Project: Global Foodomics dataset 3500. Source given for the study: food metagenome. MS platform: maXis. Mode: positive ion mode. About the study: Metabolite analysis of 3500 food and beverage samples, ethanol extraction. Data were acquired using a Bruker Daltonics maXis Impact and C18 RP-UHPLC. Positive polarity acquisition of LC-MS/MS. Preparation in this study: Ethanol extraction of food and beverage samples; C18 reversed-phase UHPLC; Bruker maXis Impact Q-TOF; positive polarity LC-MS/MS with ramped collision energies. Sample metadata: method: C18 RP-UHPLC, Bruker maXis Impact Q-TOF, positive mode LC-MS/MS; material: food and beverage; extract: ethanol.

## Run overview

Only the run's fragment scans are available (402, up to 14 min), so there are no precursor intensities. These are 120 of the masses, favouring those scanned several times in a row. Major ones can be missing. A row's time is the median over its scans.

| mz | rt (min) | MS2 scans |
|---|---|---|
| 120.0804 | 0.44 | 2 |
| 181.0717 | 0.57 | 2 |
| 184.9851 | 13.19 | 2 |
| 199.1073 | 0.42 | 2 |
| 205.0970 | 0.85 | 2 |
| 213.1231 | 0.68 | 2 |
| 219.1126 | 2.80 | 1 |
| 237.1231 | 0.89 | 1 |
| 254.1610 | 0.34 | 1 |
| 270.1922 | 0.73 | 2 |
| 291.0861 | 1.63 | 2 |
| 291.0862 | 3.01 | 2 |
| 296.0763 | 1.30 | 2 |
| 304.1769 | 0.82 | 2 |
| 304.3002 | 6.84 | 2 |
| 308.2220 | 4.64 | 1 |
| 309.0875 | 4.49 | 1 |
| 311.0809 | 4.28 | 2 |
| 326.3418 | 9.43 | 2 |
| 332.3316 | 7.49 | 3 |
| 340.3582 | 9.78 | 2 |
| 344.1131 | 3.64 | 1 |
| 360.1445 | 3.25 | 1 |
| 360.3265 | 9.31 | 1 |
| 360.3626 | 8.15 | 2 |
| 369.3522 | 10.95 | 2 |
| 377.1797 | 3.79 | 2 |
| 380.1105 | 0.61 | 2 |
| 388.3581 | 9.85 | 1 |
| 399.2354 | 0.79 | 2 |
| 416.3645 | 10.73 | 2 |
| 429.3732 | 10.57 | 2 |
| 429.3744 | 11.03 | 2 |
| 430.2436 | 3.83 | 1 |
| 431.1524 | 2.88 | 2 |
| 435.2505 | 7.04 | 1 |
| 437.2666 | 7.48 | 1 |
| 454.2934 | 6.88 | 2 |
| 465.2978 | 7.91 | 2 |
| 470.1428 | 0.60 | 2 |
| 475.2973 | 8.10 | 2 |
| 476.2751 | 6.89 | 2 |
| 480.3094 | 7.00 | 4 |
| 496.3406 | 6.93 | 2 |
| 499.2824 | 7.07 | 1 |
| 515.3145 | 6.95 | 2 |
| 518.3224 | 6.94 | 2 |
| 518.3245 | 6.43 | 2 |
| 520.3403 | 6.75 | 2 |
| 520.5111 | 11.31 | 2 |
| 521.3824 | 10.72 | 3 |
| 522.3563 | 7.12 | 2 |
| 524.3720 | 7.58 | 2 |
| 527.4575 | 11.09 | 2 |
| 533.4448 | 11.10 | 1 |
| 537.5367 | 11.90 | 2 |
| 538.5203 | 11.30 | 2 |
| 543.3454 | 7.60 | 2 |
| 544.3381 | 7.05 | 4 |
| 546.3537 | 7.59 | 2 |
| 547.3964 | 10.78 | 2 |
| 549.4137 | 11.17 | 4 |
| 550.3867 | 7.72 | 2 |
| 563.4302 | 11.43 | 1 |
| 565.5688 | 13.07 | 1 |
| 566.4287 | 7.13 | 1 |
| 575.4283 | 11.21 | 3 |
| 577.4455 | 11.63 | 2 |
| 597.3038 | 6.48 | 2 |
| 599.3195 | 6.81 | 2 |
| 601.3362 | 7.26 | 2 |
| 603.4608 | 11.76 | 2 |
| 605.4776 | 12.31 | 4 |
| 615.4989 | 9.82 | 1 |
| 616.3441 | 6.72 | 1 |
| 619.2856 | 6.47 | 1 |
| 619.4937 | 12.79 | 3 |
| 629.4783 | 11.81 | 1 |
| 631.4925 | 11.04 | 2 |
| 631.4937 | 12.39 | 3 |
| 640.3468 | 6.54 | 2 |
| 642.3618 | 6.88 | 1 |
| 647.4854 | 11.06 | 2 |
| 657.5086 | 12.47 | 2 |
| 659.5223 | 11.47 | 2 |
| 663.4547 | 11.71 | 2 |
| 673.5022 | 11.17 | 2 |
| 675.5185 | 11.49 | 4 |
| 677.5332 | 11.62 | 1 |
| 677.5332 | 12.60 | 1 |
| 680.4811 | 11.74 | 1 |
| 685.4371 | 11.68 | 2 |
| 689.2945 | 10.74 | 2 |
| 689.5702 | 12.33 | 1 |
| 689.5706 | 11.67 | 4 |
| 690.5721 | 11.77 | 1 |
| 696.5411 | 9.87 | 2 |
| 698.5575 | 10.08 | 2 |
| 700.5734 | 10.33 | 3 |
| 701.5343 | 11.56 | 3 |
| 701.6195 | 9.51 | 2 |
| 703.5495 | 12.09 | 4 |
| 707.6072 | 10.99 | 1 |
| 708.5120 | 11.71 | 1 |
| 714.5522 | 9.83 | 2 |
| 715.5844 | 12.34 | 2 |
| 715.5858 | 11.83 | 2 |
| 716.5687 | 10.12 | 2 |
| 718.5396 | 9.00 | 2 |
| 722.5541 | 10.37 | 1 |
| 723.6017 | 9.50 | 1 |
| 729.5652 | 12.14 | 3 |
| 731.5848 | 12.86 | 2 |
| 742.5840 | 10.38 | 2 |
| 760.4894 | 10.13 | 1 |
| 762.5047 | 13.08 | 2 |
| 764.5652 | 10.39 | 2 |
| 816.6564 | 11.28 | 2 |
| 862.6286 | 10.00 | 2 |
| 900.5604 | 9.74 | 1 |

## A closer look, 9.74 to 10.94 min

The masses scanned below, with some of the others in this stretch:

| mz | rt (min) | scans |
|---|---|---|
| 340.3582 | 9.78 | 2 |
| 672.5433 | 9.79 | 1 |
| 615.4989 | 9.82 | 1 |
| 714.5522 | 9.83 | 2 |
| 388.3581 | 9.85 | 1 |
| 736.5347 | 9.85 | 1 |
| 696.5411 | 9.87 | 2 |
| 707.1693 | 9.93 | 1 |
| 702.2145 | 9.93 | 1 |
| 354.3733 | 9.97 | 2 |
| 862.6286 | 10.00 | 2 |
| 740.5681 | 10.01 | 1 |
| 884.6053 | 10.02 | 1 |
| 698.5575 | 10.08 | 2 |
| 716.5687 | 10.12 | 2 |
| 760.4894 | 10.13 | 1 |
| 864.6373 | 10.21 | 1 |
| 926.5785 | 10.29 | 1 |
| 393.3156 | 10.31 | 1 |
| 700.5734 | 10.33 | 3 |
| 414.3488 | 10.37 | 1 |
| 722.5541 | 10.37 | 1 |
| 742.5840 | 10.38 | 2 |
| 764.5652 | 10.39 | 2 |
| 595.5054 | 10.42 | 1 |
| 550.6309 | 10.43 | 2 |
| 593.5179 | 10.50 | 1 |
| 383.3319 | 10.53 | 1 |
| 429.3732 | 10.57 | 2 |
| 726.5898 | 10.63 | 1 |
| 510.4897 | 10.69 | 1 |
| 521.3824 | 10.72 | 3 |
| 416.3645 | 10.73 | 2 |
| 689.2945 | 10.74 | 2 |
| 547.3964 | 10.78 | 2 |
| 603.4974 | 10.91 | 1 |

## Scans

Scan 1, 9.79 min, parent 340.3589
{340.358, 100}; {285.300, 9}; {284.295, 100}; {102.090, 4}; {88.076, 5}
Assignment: Neutral losses: C4H8 to 284.295. Fragments: 284.295 C18H38NO+, 88.076 C4H10NO+. Tentatively N-butyloctadecanamide, CCCCCCCCCCCCCCCCCC(=O)NCCCC or a related isomer (C22H45NO, [M+H]+).
Ranked candidates for C22H45NO [M+H]+: N-butyloctadecanamide, CCCCCCCCCCCCCCCCCC(=O)NCCCC (0.13); not listed (0.87)

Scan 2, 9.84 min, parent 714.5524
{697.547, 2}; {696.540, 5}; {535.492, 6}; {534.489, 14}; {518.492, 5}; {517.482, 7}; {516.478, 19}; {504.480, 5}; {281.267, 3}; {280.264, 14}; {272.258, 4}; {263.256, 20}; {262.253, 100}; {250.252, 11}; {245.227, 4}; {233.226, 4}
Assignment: Neutral losses: C6H12O6 to 534.489. A weak lead: HexCer 34:2;O3, C40H75NO9, [M+H]+.

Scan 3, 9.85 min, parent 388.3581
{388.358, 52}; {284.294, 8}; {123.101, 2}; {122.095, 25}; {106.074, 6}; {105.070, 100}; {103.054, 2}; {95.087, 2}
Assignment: Tentatively N-(2-phenylethyl)octadecanamide, CCCCCCCCCCCCCCCCCC(=O)NCCc1ccccc1 or a related isomer (C26H45NO, [M+H]+). The candidate was generated in silico. Likely class: Fatty Acyls.

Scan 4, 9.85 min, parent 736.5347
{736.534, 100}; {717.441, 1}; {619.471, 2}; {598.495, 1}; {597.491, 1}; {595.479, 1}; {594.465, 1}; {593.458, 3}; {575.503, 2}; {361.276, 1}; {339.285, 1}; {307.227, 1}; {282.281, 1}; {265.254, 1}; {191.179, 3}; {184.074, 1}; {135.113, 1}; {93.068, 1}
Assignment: Comes out with scan 2, and the two masses fit one molecule, C40H75NO9, as [M+H]+ there and [M+Na]+ here. That would make the ion C40H75NNaO9+.

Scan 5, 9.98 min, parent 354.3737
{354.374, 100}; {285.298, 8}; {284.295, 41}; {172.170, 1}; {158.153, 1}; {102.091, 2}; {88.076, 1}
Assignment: Ion C23H48NO+, likely [M+H]+ of C23H47NO; structure open. Likely class: Fatty Acyls.

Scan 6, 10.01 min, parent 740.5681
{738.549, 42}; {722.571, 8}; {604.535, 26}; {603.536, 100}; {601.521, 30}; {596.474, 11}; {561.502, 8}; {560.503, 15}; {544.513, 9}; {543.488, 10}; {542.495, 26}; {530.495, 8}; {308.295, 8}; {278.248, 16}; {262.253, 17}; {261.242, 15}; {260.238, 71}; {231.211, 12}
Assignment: Neutral losses: C6H12O6 to 560.503. A weak lead: HexCer 36:3;O3, C42H77NO9, [M+H]+. A better scan would help confirm this.

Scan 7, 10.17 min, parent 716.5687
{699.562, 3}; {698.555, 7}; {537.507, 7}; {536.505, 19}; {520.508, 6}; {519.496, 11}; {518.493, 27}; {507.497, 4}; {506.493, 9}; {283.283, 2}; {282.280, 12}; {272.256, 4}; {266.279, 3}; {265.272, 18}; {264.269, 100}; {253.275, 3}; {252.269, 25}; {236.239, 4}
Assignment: Assigned product ions: 518.493 C34H64NO2+, 264.269 C18H34N+. Ion C40H78NO9+, likely [M+H]+ of C40H77NO9; structure open.

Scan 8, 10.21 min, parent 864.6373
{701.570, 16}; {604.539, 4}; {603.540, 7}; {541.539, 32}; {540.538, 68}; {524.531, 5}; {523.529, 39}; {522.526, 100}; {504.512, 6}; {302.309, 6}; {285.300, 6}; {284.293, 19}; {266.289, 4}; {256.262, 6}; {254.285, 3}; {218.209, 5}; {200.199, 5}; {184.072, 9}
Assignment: Composition C46H90NO13+; not identified further.

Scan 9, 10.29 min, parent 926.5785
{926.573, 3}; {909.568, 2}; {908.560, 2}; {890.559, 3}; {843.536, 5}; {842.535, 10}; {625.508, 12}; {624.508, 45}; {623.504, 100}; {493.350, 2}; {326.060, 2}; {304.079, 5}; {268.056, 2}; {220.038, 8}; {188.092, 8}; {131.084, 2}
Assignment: Fragment formulas: 843.536 C45H80O12P+, 623.504 C41H67O4+, 304.079 C8H19NO9P+, 188.092 C8H14NO4+. Composition C49H85NO13P+; not identified further. Likely class: Glycerophospholipids.

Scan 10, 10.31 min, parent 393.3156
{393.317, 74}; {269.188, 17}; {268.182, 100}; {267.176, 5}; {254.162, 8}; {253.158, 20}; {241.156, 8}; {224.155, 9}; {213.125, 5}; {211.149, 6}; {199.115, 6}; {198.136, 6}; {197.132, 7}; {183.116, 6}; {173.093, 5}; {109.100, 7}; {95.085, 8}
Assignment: Formula candidates: C28H41O+, score 0.85. If C28H41O+: assigned product ions: 253.158 C18H21O+, 197.132 C15H17+, 109.100 C8H13+, 95.085 C7H11+.

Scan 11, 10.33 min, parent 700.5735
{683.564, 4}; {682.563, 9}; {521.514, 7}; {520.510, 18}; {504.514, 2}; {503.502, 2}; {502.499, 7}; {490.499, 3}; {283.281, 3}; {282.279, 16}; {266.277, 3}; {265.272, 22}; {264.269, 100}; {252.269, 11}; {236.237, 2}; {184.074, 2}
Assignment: Peaks explained: 682.563 C40H76NO7+, 520.510 C34H66NO2+, 282.279 C18H36NO+, 264.269 C18H34N+. Fragments are those of a hexosylceramide. Mass fits HexCer 18:1;O2/16:0, C40H77NO8, as [M+H]+.

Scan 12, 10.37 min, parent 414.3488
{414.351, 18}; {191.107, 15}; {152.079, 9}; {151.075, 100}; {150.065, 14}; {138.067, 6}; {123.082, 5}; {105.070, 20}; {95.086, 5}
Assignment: Small ions: 105.070 C8H9+, 95.086 C7H11+.

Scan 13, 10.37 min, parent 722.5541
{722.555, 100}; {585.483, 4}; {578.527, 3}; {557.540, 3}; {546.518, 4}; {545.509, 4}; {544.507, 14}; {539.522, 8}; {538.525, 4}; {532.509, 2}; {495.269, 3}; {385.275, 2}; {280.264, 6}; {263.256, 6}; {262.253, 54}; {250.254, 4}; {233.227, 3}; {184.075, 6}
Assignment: Comes out with scan 11, and together they fit one molecule, C40H77NO8, as [M+H]+ there and [M+Na]+ here. Probably HexCer 34:1;O2, C40H77NO8, as [M+Na]+. Another ion of the same compound would help confirm this.

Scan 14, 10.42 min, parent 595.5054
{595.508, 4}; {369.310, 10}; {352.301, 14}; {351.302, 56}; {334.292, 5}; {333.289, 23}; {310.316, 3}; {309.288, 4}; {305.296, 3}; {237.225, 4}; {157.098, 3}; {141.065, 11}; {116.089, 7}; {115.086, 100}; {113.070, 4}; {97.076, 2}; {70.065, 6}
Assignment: Ion C35H67N2O5+, likely [M+H]+ of C35H66N2O5; structure open.
Ranked candidates for C35H66N2O5 [M+H]+: CCCCC=CCCCCCCCC(=O)OC(CCCCCCCC)CCCCCCC(=O)NC(CCCN)C(=O)O (0.27); CCCCCCCCCCCCCC(CC(=O)NC1CCCNC1=O)OC(=O)CC(O)CCCCCCCCCCC (in silico) (0.05); CCCCC=CCCCCCCCC(=O)OC(CCCCCCCCCCCCC)CC(=O)NC(CCCN)C(=O)O (in silico) (0.04); not listed (0.64)

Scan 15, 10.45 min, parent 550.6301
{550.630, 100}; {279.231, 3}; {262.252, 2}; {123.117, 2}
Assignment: Tentative composition C38H80N+.

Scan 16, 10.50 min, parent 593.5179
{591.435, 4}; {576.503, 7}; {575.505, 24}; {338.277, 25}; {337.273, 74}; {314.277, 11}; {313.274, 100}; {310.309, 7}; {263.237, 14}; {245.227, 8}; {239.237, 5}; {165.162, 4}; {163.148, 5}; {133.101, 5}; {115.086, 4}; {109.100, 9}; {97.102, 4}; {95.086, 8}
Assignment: Neutral losses: H2O to 575.505. Ion C37H69O5+, likely [M+H]+ of C37H68O5; structure open. A better scan would help confirm this.

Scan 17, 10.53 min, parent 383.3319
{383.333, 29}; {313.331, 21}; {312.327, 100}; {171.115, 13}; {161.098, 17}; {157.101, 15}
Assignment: Tentative composition C27H43O+. A better scan would help confirm this.

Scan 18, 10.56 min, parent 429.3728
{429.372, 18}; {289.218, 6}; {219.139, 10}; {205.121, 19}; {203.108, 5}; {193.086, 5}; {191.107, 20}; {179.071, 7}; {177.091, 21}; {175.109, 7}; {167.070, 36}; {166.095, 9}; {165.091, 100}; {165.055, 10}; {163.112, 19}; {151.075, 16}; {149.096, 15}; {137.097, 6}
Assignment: Tentative composition C29H49O2+.

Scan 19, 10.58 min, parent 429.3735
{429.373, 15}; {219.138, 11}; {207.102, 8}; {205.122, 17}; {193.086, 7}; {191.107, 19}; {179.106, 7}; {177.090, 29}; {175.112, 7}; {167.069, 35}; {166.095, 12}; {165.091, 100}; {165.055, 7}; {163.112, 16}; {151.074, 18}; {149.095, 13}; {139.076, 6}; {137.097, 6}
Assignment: Tentative composition C29H49O2+.

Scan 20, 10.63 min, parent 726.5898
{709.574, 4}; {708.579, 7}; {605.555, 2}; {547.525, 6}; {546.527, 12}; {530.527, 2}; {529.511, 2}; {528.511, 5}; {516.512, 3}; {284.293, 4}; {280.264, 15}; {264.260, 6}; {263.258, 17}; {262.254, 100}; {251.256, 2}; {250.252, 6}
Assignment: Neutral losses: C6H12O6 to 546.527. Composition C42H80NO8+; not identified further. A better scan would help confirm this.

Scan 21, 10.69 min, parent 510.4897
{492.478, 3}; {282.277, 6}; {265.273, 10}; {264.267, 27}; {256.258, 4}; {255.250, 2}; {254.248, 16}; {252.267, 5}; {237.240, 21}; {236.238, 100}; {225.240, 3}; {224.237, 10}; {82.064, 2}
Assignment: A weak lead: Cer 32:1;O2, C32H63NO3, [M+H]+.

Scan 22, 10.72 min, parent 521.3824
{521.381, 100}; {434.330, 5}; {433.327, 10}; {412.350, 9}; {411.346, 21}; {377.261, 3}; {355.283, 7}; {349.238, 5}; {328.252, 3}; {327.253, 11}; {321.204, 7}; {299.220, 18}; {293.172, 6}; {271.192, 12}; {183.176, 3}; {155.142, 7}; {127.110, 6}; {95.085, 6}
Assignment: Ion C29H54NaO6+, likely [M+Na]+ of C29H54O6; structure open. Likely class: Glycerolipids.

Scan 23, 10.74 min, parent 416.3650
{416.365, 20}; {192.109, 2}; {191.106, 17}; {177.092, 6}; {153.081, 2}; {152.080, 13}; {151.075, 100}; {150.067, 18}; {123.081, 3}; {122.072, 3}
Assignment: Formula candidates: C24H51NO2P+, score 0.10.

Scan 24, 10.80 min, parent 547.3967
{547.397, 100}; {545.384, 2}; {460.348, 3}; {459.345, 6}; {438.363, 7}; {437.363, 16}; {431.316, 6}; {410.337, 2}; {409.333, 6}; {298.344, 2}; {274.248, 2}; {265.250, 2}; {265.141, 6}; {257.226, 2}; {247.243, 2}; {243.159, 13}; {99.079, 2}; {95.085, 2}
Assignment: Assigned ions: 437.363 C27H49O4+, 247.243 C18H31+, 243.159 C13H23O4+, 95.085 C7H11+. Tentative composition C31H56NaO6+.

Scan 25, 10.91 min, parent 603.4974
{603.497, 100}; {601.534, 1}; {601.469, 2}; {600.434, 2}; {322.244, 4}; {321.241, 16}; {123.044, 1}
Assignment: Fragment formulas: 321.241 C20H33O3+, 123.044 C7H7O2+. Tentative composition C36H68NaO5+.
Ranked candidates for C36H68O5 [M+Na]+: [(Z,12R)-12-hydroxyoctadec-9-enoyl] 12-hydroxyoctadecanoate, CCCCCCC(O)CC=CCCCCCCCC(=O)OC(=O)CCCCCCCCCCC(O)CCCCCC (0.13); 12-[(Z,12R)-12-hydroxyoctadec-9-enoyl]oxyoctadecanoic acid, CCCCCCC(O)CC=CCCCCCCCC(=O)OC(CCCCCC)CCCCCCCCCCC(=O)O (0.06); not listed (0.81)

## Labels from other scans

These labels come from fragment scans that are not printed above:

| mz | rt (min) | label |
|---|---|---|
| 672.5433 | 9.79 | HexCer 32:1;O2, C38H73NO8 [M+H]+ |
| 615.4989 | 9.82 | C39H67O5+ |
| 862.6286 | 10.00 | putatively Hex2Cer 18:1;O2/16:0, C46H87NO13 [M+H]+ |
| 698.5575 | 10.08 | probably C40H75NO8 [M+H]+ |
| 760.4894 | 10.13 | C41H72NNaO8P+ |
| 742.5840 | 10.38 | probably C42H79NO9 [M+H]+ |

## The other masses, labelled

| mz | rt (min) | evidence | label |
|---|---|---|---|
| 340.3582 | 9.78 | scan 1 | tentatively N-butyloctadecanamide or an isomer, C22H45NO [M+H]+ |
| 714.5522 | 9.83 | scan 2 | tentatively HexCer 34:2;O3, C40H75NO9 [M+H]+ |
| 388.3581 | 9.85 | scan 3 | tentatively N-(2-phenylethyl)octadecanamide or an isomer, C26H45NO [M+H]+ |
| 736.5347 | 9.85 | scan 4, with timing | probably [M+Na]+ of the molecule that gives 714.5522 (tentatively HexCer 34:2;O3) |
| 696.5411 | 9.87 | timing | probably [M+H-H2O]+ of the molecule that gives 714.5522 (tentatively HexCer 34:2;O3) |
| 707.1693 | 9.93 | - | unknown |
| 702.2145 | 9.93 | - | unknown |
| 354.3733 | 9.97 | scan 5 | probably C23H47NO [M+H]+ |
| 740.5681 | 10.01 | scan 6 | tentatively HexCer 36:3;O3, C42H77NO9 [M+H]+ |
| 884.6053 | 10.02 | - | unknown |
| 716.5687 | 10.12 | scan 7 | probably C40H77NO9 [M+H]+ |
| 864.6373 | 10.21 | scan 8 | probably C46H90NO13+ |
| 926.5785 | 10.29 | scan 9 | C49H85NO13P+ |
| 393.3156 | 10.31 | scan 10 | unknown |
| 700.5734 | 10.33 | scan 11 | HexCer 18:1;O2/16:0, C40H77NO8 [M+H]+ |
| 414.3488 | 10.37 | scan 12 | unknown |
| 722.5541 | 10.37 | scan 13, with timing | probably [M+Na]+ of the molecule that gives 700.5734 (HexCer 18:1;O2/16:0) |
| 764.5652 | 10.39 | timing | probably [M+Na]+ of the molecule that gives 742.5840 (C42H79NO9) |
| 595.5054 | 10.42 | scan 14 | probably C35H66N2O5 [M+H]+ |
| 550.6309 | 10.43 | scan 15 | tentatively C38H80N+ |
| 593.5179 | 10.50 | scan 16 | probably C37H68O5 [M+H]+ |
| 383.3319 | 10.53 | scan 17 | tentatively C27H43O+ |
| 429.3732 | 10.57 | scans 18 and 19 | tentatively C29H49O2+ |
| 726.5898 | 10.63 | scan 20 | probably C42H80NO8+ |
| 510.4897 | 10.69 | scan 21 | tentatively Cer 32:1;O2, C32H63NO3 [M+H]+ |
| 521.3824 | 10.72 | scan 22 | probably C29H54O6 [M+Na]+ |
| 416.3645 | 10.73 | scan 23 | unknown |
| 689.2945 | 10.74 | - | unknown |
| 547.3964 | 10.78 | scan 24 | tentatively C31H56NaO6+ |
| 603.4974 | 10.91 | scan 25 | tentatively C36H68NaO5+ |

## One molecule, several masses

- At 9.83 min, 3 masses probably come from one molecule, tentatively HexCer 34:2;O3 (C40H75NO9): 714.5522 [M+H]+, 736.5347 [M+Na]+ and 696.5411 [M+H-H2O]+.
- At 10.33 min, 2 masses probably come from one molecule, HexCer 18:1;O2/16:0 (C40H77NO8): 700.5734 [M+H]+ and 722.5541 [M+Na]+.
- At 10.38 min, 2 masses probably come from one molecule, C42H79NO9: 742.5840 [M+H]+ and 764.5652 [M+Na]+.